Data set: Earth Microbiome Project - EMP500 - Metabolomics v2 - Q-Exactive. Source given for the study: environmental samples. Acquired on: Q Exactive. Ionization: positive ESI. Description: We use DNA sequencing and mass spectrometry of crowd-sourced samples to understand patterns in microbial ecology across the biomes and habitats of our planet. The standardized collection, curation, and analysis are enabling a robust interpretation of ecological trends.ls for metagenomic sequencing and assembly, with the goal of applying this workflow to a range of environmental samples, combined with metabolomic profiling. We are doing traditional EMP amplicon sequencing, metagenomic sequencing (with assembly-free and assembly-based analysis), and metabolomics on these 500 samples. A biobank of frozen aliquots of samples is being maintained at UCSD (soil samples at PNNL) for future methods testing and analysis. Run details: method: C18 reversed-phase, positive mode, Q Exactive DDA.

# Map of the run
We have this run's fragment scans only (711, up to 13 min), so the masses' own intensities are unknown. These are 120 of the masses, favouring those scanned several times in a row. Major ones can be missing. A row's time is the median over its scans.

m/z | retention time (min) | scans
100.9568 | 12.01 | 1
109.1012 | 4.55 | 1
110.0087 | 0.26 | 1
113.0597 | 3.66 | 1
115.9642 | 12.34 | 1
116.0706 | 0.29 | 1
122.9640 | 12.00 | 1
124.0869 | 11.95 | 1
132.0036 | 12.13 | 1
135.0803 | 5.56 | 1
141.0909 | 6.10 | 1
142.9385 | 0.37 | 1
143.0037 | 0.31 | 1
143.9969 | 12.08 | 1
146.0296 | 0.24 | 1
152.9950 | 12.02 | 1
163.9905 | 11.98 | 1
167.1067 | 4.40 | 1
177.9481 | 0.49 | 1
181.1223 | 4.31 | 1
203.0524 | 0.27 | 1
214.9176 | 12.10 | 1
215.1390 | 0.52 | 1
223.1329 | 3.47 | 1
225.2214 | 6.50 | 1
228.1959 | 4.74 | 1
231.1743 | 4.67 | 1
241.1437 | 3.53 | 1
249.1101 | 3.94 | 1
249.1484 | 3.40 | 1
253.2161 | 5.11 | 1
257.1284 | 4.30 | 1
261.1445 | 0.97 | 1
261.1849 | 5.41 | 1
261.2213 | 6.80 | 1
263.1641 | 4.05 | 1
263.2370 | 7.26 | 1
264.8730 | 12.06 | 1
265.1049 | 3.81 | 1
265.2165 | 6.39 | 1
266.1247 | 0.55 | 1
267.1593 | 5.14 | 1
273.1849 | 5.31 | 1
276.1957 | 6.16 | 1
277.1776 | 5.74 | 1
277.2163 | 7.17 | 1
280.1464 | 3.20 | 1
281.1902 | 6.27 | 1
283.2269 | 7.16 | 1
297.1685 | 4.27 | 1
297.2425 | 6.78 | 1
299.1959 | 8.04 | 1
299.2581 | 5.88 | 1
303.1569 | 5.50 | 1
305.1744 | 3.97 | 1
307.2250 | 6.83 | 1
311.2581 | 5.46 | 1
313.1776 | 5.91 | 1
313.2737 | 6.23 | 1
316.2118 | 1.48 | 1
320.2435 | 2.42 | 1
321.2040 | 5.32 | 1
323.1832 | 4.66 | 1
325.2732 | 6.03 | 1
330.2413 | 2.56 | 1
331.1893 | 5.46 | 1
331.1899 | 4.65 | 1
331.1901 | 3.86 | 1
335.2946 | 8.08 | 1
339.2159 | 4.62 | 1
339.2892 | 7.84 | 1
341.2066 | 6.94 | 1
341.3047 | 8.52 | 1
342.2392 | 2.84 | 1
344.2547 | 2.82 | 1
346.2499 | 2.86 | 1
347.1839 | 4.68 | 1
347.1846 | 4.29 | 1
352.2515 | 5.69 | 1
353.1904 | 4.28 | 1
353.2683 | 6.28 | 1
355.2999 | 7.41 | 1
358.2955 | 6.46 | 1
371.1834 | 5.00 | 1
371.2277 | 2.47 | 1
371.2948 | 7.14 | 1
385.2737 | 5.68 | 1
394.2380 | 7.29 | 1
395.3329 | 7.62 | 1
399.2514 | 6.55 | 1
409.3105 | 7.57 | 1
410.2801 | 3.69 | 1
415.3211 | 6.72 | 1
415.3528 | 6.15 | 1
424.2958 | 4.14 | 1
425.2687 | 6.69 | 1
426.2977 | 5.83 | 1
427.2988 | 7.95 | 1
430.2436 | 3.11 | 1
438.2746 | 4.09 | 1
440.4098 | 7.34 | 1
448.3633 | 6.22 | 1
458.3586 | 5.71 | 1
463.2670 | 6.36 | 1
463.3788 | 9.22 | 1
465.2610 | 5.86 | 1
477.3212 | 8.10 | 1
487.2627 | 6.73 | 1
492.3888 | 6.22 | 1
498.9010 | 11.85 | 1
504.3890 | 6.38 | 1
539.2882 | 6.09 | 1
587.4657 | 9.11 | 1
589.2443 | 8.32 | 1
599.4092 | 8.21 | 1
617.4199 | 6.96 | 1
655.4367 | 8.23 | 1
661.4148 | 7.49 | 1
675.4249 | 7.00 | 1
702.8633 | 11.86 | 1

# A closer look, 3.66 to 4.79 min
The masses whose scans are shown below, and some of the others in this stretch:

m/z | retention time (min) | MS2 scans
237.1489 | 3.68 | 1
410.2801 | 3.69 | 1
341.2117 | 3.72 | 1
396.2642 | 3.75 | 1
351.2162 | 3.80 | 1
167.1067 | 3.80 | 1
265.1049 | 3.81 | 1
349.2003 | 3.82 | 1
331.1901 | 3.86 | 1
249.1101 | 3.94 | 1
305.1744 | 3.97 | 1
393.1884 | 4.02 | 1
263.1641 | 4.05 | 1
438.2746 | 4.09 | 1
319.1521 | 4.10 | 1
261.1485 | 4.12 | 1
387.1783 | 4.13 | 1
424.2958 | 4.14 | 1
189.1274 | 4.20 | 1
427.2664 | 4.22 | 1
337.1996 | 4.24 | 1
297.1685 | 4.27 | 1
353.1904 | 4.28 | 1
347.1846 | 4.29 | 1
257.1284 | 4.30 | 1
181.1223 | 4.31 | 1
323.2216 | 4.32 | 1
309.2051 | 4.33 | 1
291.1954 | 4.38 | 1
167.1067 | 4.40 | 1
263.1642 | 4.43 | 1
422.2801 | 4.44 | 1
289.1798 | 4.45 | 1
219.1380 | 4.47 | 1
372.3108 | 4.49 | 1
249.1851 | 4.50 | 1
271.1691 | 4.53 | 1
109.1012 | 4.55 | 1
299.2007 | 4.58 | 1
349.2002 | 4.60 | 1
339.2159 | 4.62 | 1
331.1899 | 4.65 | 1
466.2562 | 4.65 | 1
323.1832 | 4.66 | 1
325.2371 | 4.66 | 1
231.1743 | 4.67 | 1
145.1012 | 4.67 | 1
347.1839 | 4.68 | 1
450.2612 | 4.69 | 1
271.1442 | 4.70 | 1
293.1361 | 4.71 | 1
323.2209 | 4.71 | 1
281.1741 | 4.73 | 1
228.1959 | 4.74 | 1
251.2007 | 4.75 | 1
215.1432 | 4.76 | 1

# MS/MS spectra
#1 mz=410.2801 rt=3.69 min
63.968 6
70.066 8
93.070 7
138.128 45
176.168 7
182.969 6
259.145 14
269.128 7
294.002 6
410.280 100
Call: Best ion formula, uncertain: C25H36N3O2+. (p = 0.88).
Peak formulas, by exact mass:
- 70.066: C4H8N+
- 93.070: C7H9+
- 138.128: C9H16N+
- 259.145: C15H19N2O2+
- 269.128: C16H17N2O2+
- 410.280: C25H36N3O2+ precursor

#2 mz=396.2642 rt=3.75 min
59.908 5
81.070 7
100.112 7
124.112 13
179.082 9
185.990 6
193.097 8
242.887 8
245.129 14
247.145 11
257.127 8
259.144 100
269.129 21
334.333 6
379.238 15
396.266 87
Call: Best ion formula, uncertain: C24H34N3O2+. (p = 0.76).
Peak formulas, by exact mass:
- 81.070: C6H9+
- 100.112: C6H14N+
- 124.112: C8H14N+
- 179.082: C9H11N2O2+
- 193.097: C10H13N2O2+
- 245.129: C14H17N2O2+
- 247.145: C14H19N2O2+
- 259.144: C15H19N2O2+
- 269.129: C16H17N2O2+
- 379.238: C24H31N2O2+
- 396.266: C24H34N3O2+ precursor

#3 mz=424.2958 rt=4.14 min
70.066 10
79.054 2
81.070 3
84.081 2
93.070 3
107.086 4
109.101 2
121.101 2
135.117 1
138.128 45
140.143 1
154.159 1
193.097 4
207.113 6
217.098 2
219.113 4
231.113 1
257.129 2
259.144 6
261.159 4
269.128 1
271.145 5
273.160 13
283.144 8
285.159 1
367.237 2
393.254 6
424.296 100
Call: The ion is C26H38N3O2+. (p = 0.99).
Peak formulas, by exact mass:
- 70.066: C4H8N+
- 81.070: C6H9+
- 84.081: C5H10N+
- 93.070: C7H9+
- 107.086: C8H11+
- 138.128: C9H16N+
- 193.097: C10H13N2O2+
- 207.113: C11H15N2O2+
- 217.098: C12H13N2O2+
- 219.113: C12H15N2O2+
- 257.129: C15H17N2O2+
- 259.144: C15H19N2O2+
- 261.159: C15H21N2O2+
- 271.145: C16H19N2O2+
- 273.160: C16H21N2O2+
- 283.144: C17H19N2O2+
- 367.237: C23H31N2O2+
- 393.254: C25H33N2O2+
- 424.296: C26H38N3O2+ precursor

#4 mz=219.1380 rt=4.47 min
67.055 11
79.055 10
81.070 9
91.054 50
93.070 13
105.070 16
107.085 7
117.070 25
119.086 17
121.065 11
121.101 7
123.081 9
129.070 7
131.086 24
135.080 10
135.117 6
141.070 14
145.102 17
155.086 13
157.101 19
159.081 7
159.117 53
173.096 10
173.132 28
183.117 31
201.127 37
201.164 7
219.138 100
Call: The ion is C14H19O2+. (p = 1.00).
Peak formulas, by exact mass:
- 67.055: C5H7+
- 79.055: C6H7+
- 81.070: C6H9+
- 91.054: C7H7+
- 93.070: C7H9+
- 105.070: C8H9+
- 107.085: C8H11+
- 117.070: C9H9+
- 119.086: C9H11+
- 121.065: C8H9O+
- 123.081: C8H11O+
- 129.070: C10H9+
- 131.086: C10H11+
- 135.080: C9H11O+
- 135.117: C10H15+
- 141.070: C11H9+
- 145.102: C11H13+
- 155.086: C12H11+
- 157.101: C12H13+
- 159.081: C11H11O+
- 159.117: C12H15+
- 173.096: C12H13O+
- 173.132: C13H17+
- 183.117: C14H15+
- 201.127: C14H17O+
- 219.138: C14H19O2+ precursor

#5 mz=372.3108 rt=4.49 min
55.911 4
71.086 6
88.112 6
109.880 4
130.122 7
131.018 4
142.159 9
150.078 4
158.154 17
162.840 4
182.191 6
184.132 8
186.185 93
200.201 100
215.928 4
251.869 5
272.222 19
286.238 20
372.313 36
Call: Best ion formula, uncertain: C21H42NO4+. (p = 0.76).
Peak formulas, by exact mass:
- 71.086: C5H11+
- 88.112: C5H14N+
- 130.122: C7H16NO+
- 142.159: C9H20N+
- 158.154: C9H20NO+
- 182.191: C12H24N+
- 184.132: C10H18NO2+
- 186.185: C11H24NO+
- 200.201: C12H26NO+
- 272.222: C15H30NO3+
- 286.238: C16H32NO3+
- 372.313: C21H42NO4+ precursor

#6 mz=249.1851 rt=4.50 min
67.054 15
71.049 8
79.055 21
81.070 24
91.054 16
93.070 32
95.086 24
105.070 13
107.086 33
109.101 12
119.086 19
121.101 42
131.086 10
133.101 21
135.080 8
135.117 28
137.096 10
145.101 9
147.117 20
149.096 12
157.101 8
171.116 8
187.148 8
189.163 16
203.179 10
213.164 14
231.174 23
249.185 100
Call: The ion is C16H25O2+. (p = 1.00).
Peak formulas, by exact mass:
- 67.054: C5H7+
- 71.049: C4H7O+
- 79.055: C6H7+
- 81.070: C6H9+
- 91.054: C7H7+
- 93.070: C7H9+
- 95.086: C7H11+
- 105.070: C8H9+
- 107.086: C8H11+
- 109.101: C8H13+
- 119.086: C9H11+
- 131.086: C10H11+
- 133.101: C10H13+
- 135.080: C9H11O+
- 135.117: C10H15+
- 137.096: C9H13O+
- 145.101: C11H13+
- 147.117: C11H15+
- 149.096: C10H13O+
- 171.116: C13H15+
- 187.148: C14H19+
- 189.163: C14H21+
- 203.179: C15H23+
- 213.164: C16H21+
- 231.174: C16H23O+
- 249.185: C16H25O2+ precursor

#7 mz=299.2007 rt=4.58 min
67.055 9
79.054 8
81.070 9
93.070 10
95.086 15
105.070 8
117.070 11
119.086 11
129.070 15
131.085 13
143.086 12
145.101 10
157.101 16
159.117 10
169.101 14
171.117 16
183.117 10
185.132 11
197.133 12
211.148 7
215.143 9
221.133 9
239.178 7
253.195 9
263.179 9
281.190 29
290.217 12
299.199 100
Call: The ion is C20H27O2+. (p = 1.00).
Peak formulas, by exact mass:
- 67.055: C5H7+
- 79.054: C6H7+
- 81.070: C6H9+
- 93.070: C7H9+
- 95.086: C7H11+
- 105.070: C8H9+
- 117.070: C9H9+
- 119.086: C9H11+
- 129.070: C10H9+
- 131.085: C10H11+
- 143.086: C11H11+
- 145.101: C11H13+
- 157.101: C12H13+
- 159.117: C12H15+
- 169.101: C13H13+
- 171.117: C13H15+
- 183.117: C14H15+
- 185.132: C14H17+
- 197.133: C15H17+
- 211.148: C16H19+
- 215.143: C15H19O+
- 221.133: C17H17+
- 253.195: C19H25+
- 263.179: C20H23+
- 281.190: C20H25O+
- 299.199: C20H27O2+ precursor

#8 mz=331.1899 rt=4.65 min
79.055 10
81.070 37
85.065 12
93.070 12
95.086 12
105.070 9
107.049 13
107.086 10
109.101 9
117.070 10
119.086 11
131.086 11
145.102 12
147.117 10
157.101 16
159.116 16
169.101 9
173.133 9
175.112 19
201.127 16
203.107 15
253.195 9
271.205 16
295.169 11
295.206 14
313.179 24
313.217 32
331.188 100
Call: Precursor loses H2O to 313.179, 2 H2O to 295.169. By mass alone: 169.101 C13H13+, 157.101 C12H13+, 147.117 C11H15+, 145.102 C11H13+, 131.086 C10H11+, 119.086 C9H11+, 117.070 C9H9+, 109.101 C8H13+, 107.086 C8H11+, 107.049 C7H7O+, 105.070 C8H9+, 95.086 C7H11+, 93.070 C7H9+, 85.065 C5H9O+, 81.070 C6H9+, 79.055 C6H7+. No formula scored well. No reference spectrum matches.

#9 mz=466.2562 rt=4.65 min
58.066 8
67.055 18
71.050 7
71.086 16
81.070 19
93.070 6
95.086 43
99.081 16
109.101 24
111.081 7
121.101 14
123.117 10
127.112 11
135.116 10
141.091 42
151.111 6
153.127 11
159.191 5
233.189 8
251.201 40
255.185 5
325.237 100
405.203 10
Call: The ion is C21H41NO8P+. (p = 0.98). Likely class: Glycerophospholipids.
Peak formulas, by exact mass:
- 58.066: C3H8N+
- 67.055: C5H7+
- 71.050: C4H7O+
- 71.086: C5H11+
- 81.070: C6H9+
- 93.070: C7H9+
- 95.086: C7H11+
- 99.081: C6H11O+
- 109.101: C8H13+
- 111.081: C7H11O+
- 123.117: C9H15+
- 127.112: C8H15O+
- 135.116: C10H15+
- 141.091: C8H13O2+
- 151.111: C10H15O+
- 153.127: C10H17O+
- 251.201: C16H27O2+
- 325.237: C19H33O4+
- 405.203: C19H34O7P+

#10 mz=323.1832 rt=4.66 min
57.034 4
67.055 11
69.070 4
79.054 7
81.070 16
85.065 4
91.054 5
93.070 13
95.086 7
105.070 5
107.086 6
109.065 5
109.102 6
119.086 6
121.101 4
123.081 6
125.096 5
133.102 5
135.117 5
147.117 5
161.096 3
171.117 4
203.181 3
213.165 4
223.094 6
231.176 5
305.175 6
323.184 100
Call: By mass alone: 171.117 C13H15+, 147.117 C11H15+, 135.117 C10H15+, 133.102 C10H13+, 125.096 C8H13O+, 123.081 C8H11O+, 119.086 C9H11+, 109.065 C7H9O+, 107.086 C8H11+, 105.070 C8H9+, 95.086 C7H11+, 93.070 C7H9+, 91.054 C7H7+, 85.065 C5H9O+, 81.070 C6H9+, 79.054 C6H7+, 69.070 C5H9+, 67.055 C5H7+, 57.034 C3H5O+. Tentative formulas, best first: C16H28NaO5+ 0.16. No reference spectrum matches.

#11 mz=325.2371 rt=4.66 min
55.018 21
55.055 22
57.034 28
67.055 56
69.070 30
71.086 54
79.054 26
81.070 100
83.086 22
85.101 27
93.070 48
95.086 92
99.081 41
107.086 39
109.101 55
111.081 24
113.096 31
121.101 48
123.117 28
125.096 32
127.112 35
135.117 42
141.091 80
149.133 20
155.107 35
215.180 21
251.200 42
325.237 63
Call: The ion is C19H33O4+. (p = 0.99).
Peak formulas, by exact mass:
- 55.018: C3H3O+
- 55.055: C4H7+
- 57.034: C3H5O+
- 67.055: C5H7+
- 69.070: C5H9+
- 71.086: C5H11+
- 79.054: C6H7+
- 81.070: C6H9+
- 83.086: C6H11+
- 85.101: C6H13+
- 93.070: C7H9+
- 95.086: C7H11+
- 99.081: C6H11O+
- 107.086: C8H11+
- 109.101: C8H13+
- 111.081: C7H11O+
- 113.096: C7H13O+
- 123.117: C9H15+
- 125.096: C8H13O+
- 127.112: C8H15O+
- 135.117: C10H15+
- 141.091: C8H13O2+
- 149.133: C11H17+
- 155.107: C9H15O2+
- 215.180: C16H23+
- 251.200: C16H27O2+
- 325.237: C19H33O4+ precursor

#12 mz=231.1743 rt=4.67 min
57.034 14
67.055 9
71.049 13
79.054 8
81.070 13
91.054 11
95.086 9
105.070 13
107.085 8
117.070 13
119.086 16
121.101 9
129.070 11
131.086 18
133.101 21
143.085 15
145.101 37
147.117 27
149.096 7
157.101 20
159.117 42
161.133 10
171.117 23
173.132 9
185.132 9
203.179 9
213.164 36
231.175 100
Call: The ion is C16H23O+. (p = 1.00).
Peak formulas, by exact mass:
- 57.034: C3H5O+
- 67.055: C5H7+
- 71.049: C4H7O+
- 79.054: C6H7+
- 81.070: C6H9+
- 91.054: C7H7+
- 95.086: C7H11+
- 105.070: C8H9+
- 107.085: C8H11+
- 117.070: C9H9+
- 119.086: C9H11+
- 129.070: C10H9+
- 131.086: C10H11+
- 133.101: C10H13+
- 143.085: C11H11+
- 145.101: C11H13+
- 147.117: C11H15+
- 149.096: C10H13O+
- 157.101: C12H13+
- 159.117: C12H15+
- 161.133: C12H17+
- 171.117: C13H15+
- 173.132: C13H17+
- 185.132: C14H17+
- 203.179: C15H23+
- 213.164: C16H21+
- 231.175: C16H23O+ precursor

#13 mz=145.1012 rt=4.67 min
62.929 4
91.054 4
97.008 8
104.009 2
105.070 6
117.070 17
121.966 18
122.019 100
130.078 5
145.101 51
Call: The ion is C11H13+. Some main peaks are unassigned, so the spectrum may be mixed.

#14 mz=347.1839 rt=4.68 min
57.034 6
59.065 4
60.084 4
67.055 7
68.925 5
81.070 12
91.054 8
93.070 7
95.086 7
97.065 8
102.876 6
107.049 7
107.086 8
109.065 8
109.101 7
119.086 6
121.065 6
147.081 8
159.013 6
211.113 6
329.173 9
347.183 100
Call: Best ion formula, uncertain: C18H28NaO5+. This scan alone may not settle the call. (p = 0.70).
Peak formulas, by exact mass:
- 57.034: C3H5O+
- 67.055: C5H7+
- 81.070: C6H9+
- 91.054: C7H7+
- 93.070: C7H9+
- 95.086: C7H11+
- 97.065: C6H9O+
- 107.049: C7H7O+
- 107.086: C8H11+
- 109.065: C7H9O+
- 109.101: C8H13+
- 119.086: C9H11+
- 121.065: C8H9O+
- 147.081: C10H11O+
- 329.173: C18H26NaO4+
- 347.183: C18H28NaO5+ precursor

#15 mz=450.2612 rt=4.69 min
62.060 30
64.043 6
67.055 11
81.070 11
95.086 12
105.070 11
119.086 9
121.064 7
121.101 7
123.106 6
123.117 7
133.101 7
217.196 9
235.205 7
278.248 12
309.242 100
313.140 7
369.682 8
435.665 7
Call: Fragments are those of a lysophosphatidylethanolamine. Mass fits LPE 16:2, C21H40NO7P, as [M+H]+.
Peak formulas, by exact mass:
- 62.060: C2H8NO+
- 67.055: C5H7+
- 81.070: C6H9+
- 95.086: C7H11+
- 105.070: C8H9+
- 119.086: C9H11+
- 121.064: C8H9O+
- 123.117: C9H15+
- 133.101: C10H13+
- 217.196: C16H25+
- 278.248: C18H32NO+
- 309.242: C19H33O3+

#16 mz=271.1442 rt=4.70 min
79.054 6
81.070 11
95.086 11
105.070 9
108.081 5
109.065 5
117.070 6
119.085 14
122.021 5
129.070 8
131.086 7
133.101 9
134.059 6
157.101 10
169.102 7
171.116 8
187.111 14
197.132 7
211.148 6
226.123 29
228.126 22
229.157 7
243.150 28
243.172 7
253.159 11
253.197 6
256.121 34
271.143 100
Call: Likely formula C16H18N2O2 ([M+H]+, ion C16H19N2O2+). (p = 0.91).
Peak formulas, by exact mass:
- 79.054: C6H7+
- 81.070: C6H9+
- 95.086: C7H11+
- 105.070: C8H9+
- 108.081: C7H10N+
- 109.065: C7H9O+
- 117.070: C9H9+
- 119.085: C9H11+
- 129.070: C10H9+
- 131.086: C10H11+
- 133.101: C10H13+
- 157.101: C12H13+
- 169.102: C13H13+
- 171.116: C13H15+
- 187.111: C13H15O+
- 197.132: C15H17+
- 226.123: C15H16NO+
- 228.126: C14H16N2O+•
- 243.150: C15H19N2O+
- 256.121: C15H16N2O2+•
- 271.143: C16H19N2O2+ precursor

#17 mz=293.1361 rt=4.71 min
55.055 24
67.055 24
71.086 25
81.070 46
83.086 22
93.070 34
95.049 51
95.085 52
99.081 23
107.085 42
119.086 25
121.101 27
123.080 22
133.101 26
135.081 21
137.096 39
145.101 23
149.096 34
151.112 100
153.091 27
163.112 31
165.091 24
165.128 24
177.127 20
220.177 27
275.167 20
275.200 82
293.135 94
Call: Best ion formula, uncertain: C14H22NaO5+. This scan alone may not settle the call. (p = 0.72).
Peak formulas, by exact mass:
- 55.055: C4H7+
- 67.055: C5H7+
- 71.086: C5H11+
- 81.070: C6H9+
- 83.086: C6H11+
- 93.070: C7H9+
- 95.049: C6H7O+
- 95.085: C7H11+
- 99.081: C6H11O+
- 107.085: C8H11+
- 119.086: C9H11+
- 123.080: C8H11O+
- 133.101: C10H13+
- 135.081: C9H11O+
- 137.096: C9H13O+
- 145.101: C11H13+
- 149.096: C10H13O+
- 151.112: C10H15O+
- 153.091: C9H13O2+
- 163.112: C11H15O+
- 165.091: C10H13O2+
- 165.128: C11H17O+
- 177.127: C12H17O+
- 293.135: C14H22NaO5+ precursor

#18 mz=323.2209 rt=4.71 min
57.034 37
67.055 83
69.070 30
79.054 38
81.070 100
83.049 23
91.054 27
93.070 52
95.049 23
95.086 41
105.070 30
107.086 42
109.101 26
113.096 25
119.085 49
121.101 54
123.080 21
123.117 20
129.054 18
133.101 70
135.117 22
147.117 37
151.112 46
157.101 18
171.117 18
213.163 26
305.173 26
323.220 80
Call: The ion is C19H31O4+. (p = 1.00).
Peak formulas, by exact mass:
- 57.034: C3H5O+
- 67.055: C5H7+
- 69.070: C5H9+
- 79.054: C6H7+
- 81.070: C6H9+
- 83.049: C5H7O+
- 91.054: C7H7+
- 93.070: C7H9+
- 95.049: C6H7O+
- 95.086: C7H11+
- 105.070: C8H9+
- 107.086: C8H11+
- 109.101: C8H13+
- 113.096: C7H13O+
- 119.085: C9H11+
- 123.080: C8H11O+
- 123.117: C9H15+
- 129.054: C6H9O3+
- 133.101: C10H13+
- 135.117: C10H15+
- 147.117: C11H15+
- 151.112: C10H15O+
- 157.101: C12H13+
- 171.117: C13H15+
- 213.163: C16H21+
- 323.220: C19H31O4+ precursor

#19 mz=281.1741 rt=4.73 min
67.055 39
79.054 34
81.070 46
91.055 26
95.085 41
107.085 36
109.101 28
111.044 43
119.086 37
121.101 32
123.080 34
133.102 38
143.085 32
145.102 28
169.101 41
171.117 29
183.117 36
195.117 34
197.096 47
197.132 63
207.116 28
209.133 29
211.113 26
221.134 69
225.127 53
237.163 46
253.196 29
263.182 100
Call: Best ion formula, uncertain: C16H25O4+. Another ion of the same compound would help confirm this. (p = 0.85).
Peak formulas, by exact mass:
- 67.055: C5H7+
- 79.054: C6H7+
- 81.070: C6H9+
- 91.055: C7H7+
- 95.085: C7H11+
- 107.085: C8H11+
- 109.101: C8H13+
- 111.044: C6H7O2+
- 119.086: C9H11+
- 123.080: C8H11O+
- 133.102: C10H13+
- 143.085: C11H11+
- 145.102: C11H13+
- 169.101: C13H13+
- 171.117: C13H15+
- 183.117: C14H15+
- 195.117: C15H15+
- 197.096: C14H13O+
- 197.132: C15H17+
- 209.133: C16H17+
- 211.113: C15H15O+

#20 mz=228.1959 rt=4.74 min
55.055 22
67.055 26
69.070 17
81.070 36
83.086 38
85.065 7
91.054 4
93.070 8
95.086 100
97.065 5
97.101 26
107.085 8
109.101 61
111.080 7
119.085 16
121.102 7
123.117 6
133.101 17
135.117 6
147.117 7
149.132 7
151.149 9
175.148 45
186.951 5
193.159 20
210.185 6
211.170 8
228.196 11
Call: The ion is C13H26NO2+. (p = 1.00). Likely class: Fatty Acyls.
Peak formulas, by exact mass:
- 55.055: C4H7+
- 67.055: C5H7+
- 69.070: C5H9+
- 81.070: C6H9+
- 83.086: C6H11+
- 85.065: C5H9O+
- 91.054: C7H7+
- 93.070: C7H9+
- 95.086: C7H11+
- 97.065: C6H9O+
- 97.101: C7H13+
- 107.085: C8H11+
- 109.101: C8H13+
- 111.080: C7H11O+
- 119.085: C9H11+
- 123.117: C9H15+
- 133.101: C10H13+
- 135.117: C10H15+
- 147.117: C11H15+
- 149.132: C11H17+
- 151.149: C11H19+
- 175.148: C13H19+
- 193.159: C13H21O+
- 210.185: C13H24NO+
- 211.170: C13H23O2+
- 228.196: C13H26NO2+ precursor

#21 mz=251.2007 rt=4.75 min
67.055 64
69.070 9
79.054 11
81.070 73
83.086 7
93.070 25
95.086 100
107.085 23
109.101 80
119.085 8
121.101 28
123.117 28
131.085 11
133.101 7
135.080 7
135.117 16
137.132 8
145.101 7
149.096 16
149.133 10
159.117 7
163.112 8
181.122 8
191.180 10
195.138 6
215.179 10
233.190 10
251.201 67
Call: The ion is C16H27O2+. (p = 1.00). Likely class: Fatty Acyls.
Peak formulas, by exact mass:
- 67.055: C5H7+
- 69.070: C5H9+
- 79.054: C6H7+
- 81.070: C6H9+
- 83.086: C6H11+
- 93.070: C7H9+
- 95.086: C7H11+
- 107.085: C8H11+
- 109.101: C8H13+
- 119.085: C9H11+
- 123.117: C9H15+
- 131.085: C10H11+
- 133.101: C10H13+
- 135.080: C9H11O+
- 135.117: C10H15+
- 137.132: C10H17+
- 149.096: C10H13O+
- 149.133: C11H17+
- 163.112: C11H15O+
- 181.122: C11H17O2+
- 191.180: C14H23+
- 195.138: C12H19O2+
- 215.179: C16H23+
- 233.190: C16H25O+
- 251.201: C16H27O2+ precursor

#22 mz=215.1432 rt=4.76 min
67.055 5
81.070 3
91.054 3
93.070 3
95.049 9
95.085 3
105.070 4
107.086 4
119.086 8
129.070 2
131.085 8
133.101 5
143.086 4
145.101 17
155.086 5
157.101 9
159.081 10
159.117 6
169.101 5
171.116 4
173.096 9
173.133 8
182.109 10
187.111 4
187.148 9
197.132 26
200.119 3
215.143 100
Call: The ion is C15H19O+. (p = 1.00). Likely class: Prenol lipids.
Peak formulas, by exact mass:
- 67.055: C5H7+
- 81.070: C6H9+
- 91.054: C7H7+
- 93.070: C7H9+
- 95.049: C6H7O+
- 95.085: C7H11+
- 105.070: C8H9+
- 107.086: C8H11+
- 119.086: C9H11+
- 129.070: C10H9+
- 131.085: C10H11+
- 133.101: C10H13+
- 143.086: C11H11+
- 145.101: C11H13+
- 155.086: C12H11+
- 157.101: C12H13+
- 159.081: C11H11O+
- 159.117: C12H15+
- 169.101: C13H13+
- 171.116: C13H15+
- 173.096: C12H13O+
- 173.133: C13H17+
- 182.109: C14H14+•
- 187.111: C13H15O+
- 187.148: C14H19+
- 197.132: C15H17+
- 200.119: C14H16O+•
- 215.143: C15H19O+ precursor

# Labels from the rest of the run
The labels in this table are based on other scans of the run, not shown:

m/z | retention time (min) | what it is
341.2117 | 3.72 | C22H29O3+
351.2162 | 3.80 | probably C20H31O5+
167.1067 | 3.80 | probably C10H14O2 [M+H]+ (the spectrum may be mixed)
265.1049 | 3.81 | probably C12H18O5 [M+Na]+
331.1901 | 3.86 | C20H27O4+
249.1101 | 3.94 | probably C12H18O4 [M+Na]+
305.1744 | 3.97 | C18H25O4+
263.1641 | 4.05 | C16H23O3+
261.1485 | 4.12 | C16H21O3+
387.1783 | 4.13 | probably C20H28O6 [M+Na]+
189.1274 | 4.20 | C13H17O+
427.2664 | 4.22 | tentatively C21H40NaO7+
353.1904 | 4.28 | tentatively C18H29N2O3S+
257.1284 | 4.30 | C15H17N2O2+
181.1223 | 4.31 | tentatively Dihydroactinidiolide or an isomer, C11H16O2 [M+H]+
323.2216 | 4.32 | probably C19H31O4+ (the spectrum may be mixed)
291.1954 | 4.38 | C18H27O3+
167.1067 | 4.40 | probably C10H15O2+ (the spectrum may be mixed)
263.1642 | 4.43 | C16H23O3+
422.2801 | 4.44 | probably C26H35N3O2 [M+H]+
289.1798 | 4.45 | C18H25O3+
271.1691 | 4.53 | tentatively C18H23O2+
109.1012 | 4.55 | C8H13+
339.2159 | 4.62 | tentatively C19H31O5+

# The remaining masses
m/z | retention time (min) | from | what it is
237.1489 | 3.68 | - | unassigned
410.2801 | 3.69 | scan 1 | tentatively C25H36N3O2+
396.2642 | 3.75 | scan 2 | tentatively C24H34N3O2+
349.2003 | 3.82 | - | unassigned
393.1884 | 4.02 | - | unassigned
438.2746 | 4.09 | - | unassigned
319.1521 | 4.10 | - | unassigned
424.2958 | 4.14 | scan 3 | C26H38N3O2+
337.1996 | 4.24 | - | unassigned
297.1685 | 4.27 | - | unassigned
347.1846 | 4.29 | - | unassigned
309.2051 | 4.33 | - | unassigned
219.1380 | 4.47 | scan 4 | C14H19O2+
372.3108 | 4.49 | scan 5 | tentatively C21H42NO4+
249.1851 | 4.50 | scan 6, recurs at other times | C16H25O2+ (perhaps background, or a peak's tail)
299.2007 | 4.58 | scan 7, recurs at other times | C20H27O2+ (perhaps background, or a peak's tail)
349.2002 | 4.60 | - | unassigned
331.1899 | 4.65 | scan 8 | unassigned
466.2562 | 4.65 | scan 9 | C21H41NO8P+
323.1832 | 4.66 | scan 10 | unassigned
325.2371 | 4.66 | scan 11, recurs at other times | C19H33O4+ (perhaps background, or a peak's tail)
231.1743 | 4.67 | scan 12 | C16H23O+
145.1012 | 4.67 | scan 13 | probably C11H13+ (the spectrum may be mixed)
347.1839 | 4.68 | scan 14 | tentatively C18H28NaO5+
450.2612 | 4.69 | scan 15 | LPE 16:2, C21H40NO7P [M+H]+
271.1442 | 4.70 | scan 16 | probably C16H18N2O2 [M+H]+
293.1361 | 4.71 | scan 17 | tentatively C14H22NaO5+
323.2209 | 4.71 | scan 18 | C19H31O4+
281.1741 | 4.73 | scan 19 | tentatively C16H25O4+
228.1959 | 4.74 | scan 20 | C13H26NO2+
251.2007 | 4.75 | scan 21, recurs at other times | C16H27O2+ (perhaps background, or a peak's tail)
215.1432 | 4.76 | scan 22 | C15H19O+